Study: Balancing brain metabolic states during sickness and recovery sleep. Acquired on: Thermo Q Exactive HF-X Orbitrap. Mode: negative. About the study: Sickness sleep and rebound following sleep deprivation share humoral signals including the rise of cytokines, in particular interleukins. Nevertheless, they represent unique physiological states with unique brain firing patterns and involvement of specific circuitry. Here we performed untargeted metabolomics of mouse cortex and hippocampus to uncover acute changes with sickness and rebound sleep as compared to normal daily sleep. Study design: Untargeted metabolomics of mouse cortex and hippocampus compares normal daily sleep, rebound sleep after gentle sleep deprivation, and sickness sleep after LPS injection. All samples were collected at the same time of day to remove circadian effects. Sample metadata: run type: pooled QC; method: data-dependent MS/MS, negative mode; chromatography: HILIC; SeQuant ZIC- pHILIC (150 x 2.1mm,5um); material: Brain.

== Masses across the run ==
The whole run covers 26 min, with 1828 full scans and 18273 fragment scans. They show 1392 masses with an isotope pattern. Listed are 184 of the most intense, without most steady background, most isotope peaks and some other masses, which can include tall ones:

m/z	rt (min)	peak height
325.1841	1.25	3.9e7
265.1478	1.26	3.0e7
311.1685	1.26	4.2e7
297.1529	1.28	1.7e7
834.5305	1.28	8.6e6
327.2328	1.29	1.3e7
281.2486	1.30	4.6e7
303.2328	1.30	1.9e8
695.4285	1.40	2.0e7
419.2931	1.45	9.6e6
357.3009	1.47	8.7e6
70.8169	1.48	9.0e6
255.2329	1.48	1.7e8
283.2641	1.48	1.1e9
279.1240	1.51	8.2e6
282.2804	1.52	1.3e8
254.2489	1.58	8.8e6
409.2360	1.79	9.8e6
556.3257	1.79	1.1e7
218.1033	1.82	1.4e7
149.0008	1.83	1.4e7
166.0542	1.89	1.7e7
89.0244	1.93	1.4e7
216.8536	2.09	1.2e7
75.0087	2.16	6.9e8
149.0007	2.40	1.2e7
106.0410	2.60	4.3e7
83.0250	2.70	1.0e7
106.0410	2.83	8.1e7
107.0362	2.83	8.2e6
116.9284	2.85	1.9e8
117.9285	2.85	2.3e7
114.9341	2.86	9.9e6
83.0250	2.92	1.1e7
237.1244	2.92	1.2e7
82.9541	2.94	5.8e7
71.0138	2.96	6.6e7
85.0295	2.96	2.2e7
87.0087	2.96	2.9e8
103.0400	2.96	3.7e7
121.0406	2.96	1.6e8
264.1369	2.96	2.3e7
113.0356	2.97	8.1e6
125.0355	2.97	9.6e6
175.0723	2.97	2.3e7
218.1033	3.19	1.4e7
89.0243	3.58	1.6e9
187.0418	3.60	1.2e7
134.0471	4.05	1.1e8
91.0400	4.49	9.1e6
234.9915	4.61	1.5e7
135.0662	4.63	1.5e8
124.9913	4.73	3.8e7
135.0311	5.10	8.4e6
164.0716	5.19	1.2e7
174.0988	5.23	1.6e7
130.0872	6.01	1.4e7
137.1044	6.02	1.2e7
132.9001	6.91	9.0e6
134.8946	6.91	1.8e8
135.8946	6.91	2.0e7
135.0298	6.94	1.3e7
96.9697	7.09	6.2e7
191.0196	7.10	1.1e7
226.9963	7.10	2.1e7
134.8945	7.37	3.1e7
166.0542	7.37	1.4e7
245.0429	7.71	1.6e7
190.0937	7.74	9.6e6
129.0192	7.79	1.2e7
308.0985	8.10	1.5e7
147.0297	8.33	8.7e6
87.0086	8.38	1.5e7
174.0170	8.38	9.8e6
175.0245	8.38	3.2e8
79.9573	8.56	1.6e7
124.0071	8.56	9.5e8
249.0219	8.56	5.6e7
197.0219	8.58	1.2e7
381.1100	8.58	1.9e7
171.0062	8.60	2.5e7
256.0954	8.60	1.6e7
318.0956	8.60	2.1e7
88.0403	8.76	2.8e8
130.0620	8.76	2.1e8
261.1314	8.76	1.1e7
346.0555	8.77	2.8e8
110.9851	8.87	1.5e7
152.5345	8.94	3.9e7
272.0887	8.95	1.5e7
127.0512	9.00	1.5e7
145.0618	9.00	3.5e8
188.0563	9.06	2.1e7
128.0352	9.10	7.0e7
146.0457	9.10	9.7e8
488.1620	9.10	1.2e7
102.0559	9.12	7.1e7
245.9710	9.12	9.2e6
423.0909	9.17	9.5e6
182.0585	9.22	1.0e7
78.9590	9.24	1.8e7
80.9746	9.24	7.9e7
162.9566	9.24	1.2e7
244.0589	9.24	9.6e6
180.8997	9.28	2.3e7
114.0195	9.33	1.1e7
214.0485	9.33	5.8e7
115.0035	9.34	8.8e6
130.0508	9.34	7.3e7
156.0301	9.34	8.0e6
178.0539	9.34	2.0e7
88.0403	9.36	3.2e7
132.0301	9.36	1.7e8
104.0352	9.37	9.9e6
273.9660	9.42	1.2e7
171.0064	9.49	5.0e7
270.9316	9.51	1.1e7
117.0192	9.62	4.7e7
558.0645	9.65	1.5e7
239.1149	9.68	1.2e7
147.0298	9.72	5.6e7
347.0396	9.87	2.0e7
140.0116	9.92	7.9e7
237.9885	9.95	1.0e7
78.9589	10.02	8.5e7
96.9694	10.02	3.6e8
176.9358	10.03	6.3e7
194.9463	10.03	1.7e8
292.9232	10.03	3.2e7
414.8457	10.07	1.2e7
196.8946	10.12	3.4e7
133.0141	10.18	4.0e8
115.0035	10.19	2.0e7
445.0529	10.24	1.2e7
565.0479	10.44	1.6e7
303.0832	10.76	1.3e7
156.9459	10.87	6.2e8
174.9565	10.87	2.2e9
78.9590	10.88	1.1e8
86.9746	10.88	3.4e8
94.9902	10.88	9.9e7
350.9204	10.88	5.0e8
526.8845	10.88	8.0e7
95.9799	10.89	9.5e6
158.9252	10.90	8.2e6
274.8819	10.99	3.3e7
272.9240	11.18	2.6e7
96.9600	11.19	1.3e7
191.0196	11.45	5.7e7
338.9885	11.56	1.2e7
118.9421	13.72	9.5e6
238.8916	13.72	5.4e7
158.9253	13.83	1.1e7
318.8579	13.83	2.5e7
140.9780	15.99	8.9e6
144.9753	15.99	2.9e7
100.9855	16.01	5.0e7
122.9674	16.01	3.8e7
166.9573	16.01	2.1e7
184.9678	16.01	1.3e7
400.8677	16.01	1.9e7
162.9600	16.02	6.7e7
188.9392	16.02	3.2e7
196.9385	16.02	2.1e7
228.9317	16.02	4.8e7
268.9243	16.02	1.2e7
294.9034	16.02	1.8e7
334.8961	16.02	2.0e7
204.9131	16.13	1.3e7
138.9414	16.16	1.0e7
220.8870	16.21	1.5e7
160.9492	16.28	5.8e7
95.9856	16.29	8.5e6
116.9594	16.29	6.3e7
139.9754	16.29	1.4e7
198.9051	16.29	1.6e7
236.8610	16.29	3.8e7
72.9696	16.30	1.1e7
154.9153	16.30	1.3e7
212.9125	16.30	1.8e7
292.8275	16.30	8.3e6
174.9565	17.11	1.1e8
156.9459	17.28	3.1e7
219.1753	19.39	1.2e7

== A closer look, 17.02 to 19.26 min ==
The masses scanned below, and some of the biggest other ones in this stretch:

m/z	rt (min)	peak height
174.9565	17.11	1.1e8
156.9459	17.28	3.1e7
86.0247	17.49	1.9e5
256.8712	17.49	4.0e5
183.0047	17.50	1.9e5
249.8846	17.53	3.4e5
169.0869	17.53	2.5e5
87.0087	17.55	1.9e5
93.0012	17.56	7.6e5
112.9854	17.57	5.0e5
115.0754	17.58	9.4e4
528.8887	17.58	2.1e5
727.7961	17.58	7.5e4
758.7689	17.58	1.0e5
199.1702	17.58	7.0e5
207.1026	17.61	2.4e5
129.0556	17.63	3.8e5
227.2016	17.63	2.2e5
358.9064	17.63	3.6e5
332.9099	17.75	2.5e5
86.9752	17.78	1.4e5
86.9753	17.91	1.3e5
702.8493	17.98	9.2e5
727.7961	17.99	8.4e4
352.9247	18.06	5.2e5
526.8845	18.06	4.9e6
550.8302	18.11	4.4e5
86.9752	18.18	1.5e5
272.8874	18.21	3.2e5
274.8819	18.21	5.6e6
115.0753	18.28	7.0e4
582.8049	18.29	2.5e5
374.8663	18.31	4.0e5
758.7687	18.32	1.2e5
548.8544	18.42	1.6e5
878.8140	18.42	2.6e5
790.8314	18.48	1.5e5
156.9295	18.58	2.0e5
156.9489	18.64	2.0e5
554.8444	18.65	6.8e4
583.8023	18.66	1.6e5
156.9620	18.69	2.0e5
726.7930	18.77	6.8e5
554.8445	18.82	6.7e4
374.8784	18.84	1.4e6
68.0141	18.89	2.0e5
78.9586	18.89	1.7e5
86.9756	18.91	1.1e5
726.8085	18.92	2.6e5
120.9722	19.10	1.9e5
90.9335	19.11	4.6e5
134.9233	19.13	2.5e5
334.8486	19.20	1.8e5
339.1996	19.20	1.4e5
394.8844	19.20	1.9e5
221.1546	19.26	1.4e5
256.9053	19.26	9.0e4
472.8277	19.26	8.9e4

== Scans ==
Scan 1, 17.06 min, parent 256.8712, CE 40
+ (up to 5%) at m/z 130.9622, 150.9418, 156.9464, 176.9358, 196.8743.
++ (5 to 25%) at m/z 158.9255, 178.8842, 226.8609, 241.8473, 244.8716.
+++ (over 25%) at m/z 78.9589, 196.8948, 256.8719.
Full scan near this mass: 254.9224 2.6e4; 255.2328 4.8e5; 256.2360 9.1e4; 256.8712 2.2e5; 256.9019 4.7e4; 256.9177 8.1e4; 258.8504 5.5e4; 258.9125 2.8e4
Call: Likely inorganic or metal-containing ion.

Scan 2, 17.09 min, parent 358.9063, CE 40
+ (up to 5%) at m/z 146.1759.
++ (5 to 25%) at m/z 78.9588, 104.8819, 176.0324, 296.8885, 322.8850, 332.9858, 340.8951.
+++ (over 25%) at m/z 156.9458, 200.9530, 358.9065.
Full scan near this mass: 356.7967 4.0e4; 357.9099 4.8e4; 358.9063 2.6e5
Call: Likely inorganic or metal-containing ion.

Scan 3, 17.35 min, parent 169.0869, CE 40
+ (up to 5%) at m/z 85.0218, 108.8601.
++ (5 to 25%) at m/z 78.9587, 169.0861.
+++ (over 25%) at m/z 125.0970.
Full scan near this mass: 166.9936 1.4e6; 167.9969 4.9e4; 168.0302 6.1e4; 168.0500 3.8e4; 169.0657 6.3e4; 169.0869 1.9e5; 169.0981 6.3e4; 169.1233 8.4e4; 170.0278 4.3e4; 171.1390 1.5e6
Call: C9H13O3-; most likely C9H14O3 as [M-H]-. No structure assigned.

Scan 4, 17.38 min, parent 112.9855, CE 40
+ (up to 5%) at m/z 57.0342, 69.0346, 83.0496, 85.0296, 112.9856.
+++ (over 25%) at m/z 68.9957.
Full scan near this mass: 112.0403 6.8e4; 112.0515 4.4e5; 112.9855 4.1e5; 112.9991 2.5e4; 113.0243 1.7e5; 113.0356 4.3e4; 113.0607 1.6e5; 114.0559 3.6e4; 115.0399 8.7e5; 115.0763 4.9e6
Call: Losses from the precursor: CO2 to 68.9957. Tentatively Trifluoroacetic acid, O=C(O)C(F)(F)F or a related isomer (C2HF3O2, [M-H]-).
Candidates for C2HF3O2 [M-H]-, with the chance of each: 0.49 Trifluoroacetic acid, O=C(O)C(F)(F)F | 0.51 not listed

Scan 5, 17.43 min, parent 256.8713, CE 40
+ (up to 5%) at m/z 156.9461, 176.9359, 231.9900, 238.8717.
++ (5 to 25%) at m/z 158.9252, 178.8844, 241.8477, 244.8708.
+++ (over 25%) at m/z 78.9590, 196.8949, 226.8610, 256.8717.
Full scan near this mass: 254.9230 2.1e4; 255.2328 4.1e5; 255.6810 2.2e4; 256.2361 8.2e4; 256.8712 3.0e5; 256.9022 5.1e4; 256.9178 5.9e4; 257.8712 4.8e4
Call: Likely inorganic or metal-containing ion.

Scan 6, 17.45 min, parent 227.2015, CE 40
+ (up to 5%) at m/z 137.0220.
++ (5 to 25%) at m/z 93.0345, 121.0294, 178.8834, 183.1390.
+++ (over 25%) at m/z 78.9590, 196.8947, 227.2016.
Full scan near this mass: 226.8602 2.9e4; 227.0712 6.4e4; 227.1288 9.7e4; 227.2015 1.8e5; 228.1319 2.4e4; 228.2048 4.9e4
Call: Tentative composition C14H27O2-. The spectrum may be mixed.

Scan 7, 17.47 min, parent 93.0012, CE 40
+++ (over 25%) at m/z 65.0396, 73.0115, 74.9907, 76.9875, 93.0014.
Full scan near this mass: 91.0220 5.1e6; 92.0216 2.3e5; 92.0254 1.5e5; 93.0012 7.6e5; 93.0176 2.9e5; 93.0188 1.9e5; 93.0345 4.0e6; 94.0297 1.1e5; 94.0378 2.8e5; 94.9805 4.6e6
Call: Losses from the precursor: H2O to 74.9907. Tentative composition C2H5O2S-. This ion alone may not settle the call. The spectrum may be mixed.

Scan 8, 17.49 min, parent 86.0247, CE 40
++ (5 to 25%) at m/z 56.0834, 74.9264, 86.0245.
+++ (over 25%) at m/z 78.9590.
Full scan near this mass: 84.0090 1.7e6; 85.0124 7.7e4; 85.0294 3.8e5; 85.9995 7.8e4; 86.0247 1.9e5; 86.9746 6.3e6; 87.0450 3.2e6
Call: Tentative composition C3H4NO2-. Much of the strong signal is not assigned to this ion.

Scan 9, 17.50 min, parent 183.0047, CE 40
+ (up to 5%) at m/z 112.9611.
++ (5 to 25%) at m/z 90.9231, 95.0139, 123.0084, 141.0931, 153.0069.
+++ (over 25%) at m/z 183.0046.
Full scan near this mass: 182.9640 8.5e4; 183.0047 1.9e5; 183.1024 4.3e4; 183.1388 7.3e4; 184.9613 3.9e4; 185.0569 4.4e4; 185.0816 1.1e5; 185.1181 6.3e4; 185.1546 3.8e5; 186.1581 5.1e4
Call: The ion is C6H3N2O5-. The spectrum may be mixed.

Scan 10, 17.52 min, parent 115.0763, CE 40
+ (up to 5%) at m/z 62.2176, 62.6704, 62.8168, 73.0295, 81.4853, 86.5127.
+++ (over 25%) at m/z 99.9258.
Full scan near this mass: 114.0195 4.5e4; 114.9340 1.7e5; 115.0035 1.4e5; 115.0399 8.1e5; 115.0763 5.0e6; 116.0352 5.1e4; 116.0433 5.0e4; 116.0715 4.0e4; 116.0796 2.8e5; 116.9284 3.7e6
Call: Tentative composition C6H11O2-. Much of the strong signal is not assigned to this ion.

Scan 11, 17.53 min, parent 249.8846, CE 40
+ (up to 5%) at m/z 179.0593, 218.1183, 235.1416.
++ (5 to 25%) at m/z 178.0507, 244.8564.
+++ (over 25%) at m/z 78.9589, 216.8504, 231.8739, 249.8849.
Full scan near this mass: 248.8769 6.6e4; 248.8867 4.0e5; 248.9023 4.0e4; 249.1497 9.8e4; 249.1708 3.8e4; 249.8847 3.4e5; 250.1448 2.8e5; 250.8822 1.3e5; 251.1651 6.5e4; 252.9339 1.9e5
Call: Likely inorganic or metal-containing ion.

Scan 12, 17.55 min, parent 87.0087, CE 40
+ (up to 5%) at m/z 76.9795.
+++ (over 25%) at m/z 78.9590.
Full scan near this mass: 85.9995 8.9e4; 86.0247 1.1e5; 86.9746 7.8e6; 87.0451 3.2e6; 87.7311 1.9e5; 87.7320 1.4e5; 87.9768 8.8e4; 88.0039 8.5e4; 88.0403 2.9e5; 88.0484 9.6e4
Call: Tentative composition C3H3O3-. Much of the strong signal is not assigned to this ion. The spectrum may be mixed.

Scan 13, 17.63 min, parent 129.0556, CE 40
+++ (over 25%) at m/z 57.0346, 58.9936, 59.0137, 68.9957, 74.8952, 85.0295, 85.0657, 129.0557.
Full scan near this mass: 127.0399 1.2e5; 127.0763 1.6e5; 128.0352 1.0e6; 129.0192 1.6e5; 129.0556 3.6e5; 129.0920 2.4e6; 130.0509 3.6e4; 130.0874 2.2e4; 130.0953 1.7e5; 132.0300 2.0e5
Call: Losses from the precursor: CO2 to 85.0657. Assigned ions: 85.0657 C5H9O-, 85.0295 C4H5O2-, 59.0137 C2H3O2-. Tentative composition C6H9O3-. The spectrum may be mixed.

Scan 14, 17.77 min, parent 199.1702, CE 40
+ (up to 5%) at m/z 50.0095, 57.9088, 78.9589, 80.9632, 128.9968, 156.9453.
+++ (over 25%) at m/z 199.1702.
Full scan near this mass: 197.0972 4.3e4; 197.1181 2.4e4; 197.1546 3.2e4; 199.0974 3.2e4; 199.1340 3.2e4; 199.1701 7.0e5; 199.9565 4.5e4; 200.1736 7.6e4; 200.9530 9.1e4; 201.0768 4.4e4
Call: The ion is C12H23O2-.

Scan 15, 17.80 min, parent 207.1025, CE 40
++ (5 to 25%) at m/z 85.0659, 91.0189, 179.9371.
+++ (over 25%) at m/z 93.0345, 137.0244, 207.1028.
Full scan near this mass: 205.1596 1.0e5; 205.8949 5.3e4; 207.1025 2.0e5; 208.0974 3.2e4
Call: Assigned product ions: 137.0244 C7H5O3-, 93.0345 C6H5O-. C12H15O3-; most likely C12H16O3 as [M-H]-. No structure assigned.
Candidates for C12H16O3 [M-H]-, with the chance of each: 0.36 Isoamyl salicylate, CC(C)CCOC(=O)c1ccccc1O | 0.21 Amyl salicylate, CCCCCOC(=O)c1ccccc1O | 0.04 2-methylbutyl 2-hydroxybenzoate, CCC(C)COC(=O)c1ccccc1O | 0.39 not listed

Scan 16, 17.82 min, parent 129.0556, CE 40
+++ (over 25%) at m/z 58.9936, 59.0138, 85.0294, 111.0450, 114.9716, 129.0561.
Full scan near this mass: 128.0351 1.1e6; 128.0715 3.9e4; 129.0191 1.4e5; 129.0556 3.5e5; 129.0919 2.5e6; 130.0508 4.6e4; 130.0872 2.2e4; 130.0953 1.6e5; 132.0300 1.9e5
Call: Assigned ions: 111.0450 C6H7O2-, 85.0294 C4H5O2-. The ion is C6H9O3-.

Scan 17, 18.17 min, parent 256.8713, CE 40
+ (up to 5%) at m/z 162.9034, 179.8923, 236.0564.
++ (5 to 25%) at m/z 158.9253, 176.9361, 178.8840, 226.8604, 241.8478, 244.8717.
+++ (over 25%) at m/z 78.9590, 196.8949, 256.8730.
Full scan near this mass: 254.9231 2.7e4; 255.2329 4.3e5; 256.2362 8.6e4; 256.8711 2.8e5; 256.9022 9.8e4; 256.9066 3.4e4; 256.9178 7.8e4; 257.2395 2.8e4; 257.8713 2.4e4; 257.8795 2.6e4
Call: Likely inorganic or metal-containing ion.

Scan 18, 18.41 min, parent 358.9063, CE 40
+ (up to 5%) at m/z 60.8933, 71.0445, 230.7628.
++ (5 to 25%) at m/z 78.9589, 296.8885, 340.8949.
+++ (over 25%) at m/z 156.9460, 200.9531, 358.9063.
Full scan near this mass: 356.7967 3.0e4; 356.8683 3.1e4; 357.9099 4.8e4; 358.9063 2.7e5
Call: Likely inorganic or metal-containing ion.

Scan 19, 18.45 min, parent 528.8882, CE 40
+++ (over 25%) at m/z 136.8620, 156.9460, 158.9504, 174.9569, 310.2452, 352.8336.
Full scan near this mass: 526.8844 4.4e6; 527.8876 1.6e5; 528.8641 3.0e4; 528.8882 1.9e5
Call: Likely inorganic or metal-containing ion.

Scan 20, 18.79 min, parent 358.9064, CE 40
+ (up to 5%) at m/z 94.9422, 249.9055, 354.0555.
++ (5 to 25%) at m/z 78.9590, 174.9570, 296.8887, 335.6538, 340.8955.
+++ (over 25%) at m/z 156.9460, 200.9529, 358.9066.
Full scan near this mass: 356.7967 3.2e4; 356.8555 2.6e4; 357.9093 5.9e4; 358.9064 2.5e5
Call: Likely inorganic or metal-containing ion.

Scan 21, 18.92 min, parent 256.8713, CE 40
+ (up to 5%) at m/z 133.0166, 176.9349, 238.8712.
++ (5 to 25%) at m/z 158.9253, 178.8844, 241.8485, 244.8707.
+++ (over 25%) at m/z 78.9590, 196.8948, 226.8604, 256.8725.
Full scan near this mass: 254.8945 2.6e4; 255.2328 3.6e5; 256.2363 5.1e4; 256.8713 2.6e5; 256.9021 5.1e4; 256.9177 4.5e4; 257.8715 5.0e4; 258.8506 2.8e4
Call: Likely inorganic or metal-containing ion.

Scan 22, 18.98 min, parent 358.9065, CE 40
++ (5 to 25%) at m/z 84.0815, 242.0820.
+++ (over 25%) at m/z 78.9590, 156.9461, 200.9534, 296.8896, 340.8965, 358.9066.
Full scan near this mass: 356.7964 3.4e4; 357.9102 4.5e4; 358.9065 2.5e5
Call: Likely inorganic or metal-containing ion.

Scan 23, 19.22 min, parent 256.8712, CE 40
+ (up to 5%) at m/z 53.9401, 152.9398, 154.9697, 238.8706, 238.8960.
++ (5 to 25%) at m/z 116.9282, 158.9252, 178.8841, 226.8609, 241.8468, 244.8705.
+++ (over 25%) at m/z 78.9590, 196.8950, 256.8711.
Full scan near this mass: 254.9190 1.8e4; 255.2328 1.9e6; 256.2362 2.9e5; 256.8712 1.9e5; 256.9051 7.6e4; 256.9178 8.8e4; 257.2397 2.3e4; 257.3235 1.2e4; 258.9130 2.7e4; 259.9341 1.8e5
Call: Likely inorganic or metal-containing ion. The spectrum may be mixed.

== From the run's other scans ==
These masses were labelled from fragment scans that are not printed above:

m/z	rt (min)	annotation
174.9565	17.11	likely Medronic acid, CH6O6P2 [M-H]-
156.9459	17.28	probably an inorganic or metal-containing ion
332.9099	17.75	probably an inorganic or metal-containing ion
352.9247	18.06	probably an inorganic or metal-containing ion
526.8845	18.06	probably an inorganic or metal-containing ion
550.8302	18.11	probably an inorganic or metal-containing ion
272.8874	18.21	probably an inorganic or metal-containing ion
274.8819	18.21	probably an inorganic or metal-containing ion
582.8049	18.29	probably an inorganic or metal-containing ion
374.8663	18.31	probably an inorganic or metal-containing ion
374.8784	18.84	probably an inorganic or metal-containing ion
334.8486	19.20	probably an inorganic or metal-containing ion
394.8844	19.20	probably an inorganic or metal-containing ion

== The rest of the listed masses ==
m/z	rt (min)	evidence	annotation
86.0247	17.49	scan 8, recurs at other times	tentatively C3H4NO2- (the spectrum may be mixed) (perhaps background, or a peak's tail)
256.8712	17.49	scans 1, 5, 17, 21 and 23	probably an inorganic or metal-containing ion
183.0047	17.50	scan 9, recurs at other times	probably C6H3N2O5- (the spectrum may be mixed) (perhaps background, or a peak's tail)
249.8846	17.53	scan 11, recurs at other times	probably an inorganic or metal-containing ion (perhaps background, or a peak's tail)
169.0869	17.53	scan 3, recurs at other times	probably C9H14O3 [M-H]- (perhaps background, or a peak's tail)
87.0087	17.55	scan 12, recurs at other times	tentatively C3H3O3- (the spectrum may be mixed) (perhaps background, or a peak's tail)
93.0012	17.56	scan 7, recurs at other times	tentatively C2H5O2S- (the spectrum may be mixed) (perhaps background, or a peak's tail)
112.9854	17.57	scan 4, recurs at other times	tentatively Trifluoroacetic acid or an isomer, C2HF3O2 [M-H]-, usually a lab contaminant (perhaps background, or a peak's tail)
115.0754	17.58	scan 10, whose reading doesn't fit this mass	unassigned
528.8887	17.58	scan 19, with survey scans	probably an isotope peak of 526.8845
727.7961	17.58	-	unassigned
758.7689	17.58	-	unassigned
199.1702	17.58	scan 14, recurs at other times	probably C12H23O2- (perhaps background, or a peak's tail)
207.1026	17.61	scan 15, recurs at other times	probably C12H16O3 [M-H]- (perhaps background, or a peak's tail)
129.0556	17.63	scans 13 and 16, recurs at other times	tentatively C6H9O3- (the spectrum may be mixed) (perhaps background, or a peak's tail)
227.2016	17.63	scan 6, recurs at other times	tentatively C14H27O2- (the spectrum may be mixed) (perhaps background, or a peak's tail)
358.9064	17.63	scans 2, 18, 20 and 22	probably an inorganic or metal-containing ion
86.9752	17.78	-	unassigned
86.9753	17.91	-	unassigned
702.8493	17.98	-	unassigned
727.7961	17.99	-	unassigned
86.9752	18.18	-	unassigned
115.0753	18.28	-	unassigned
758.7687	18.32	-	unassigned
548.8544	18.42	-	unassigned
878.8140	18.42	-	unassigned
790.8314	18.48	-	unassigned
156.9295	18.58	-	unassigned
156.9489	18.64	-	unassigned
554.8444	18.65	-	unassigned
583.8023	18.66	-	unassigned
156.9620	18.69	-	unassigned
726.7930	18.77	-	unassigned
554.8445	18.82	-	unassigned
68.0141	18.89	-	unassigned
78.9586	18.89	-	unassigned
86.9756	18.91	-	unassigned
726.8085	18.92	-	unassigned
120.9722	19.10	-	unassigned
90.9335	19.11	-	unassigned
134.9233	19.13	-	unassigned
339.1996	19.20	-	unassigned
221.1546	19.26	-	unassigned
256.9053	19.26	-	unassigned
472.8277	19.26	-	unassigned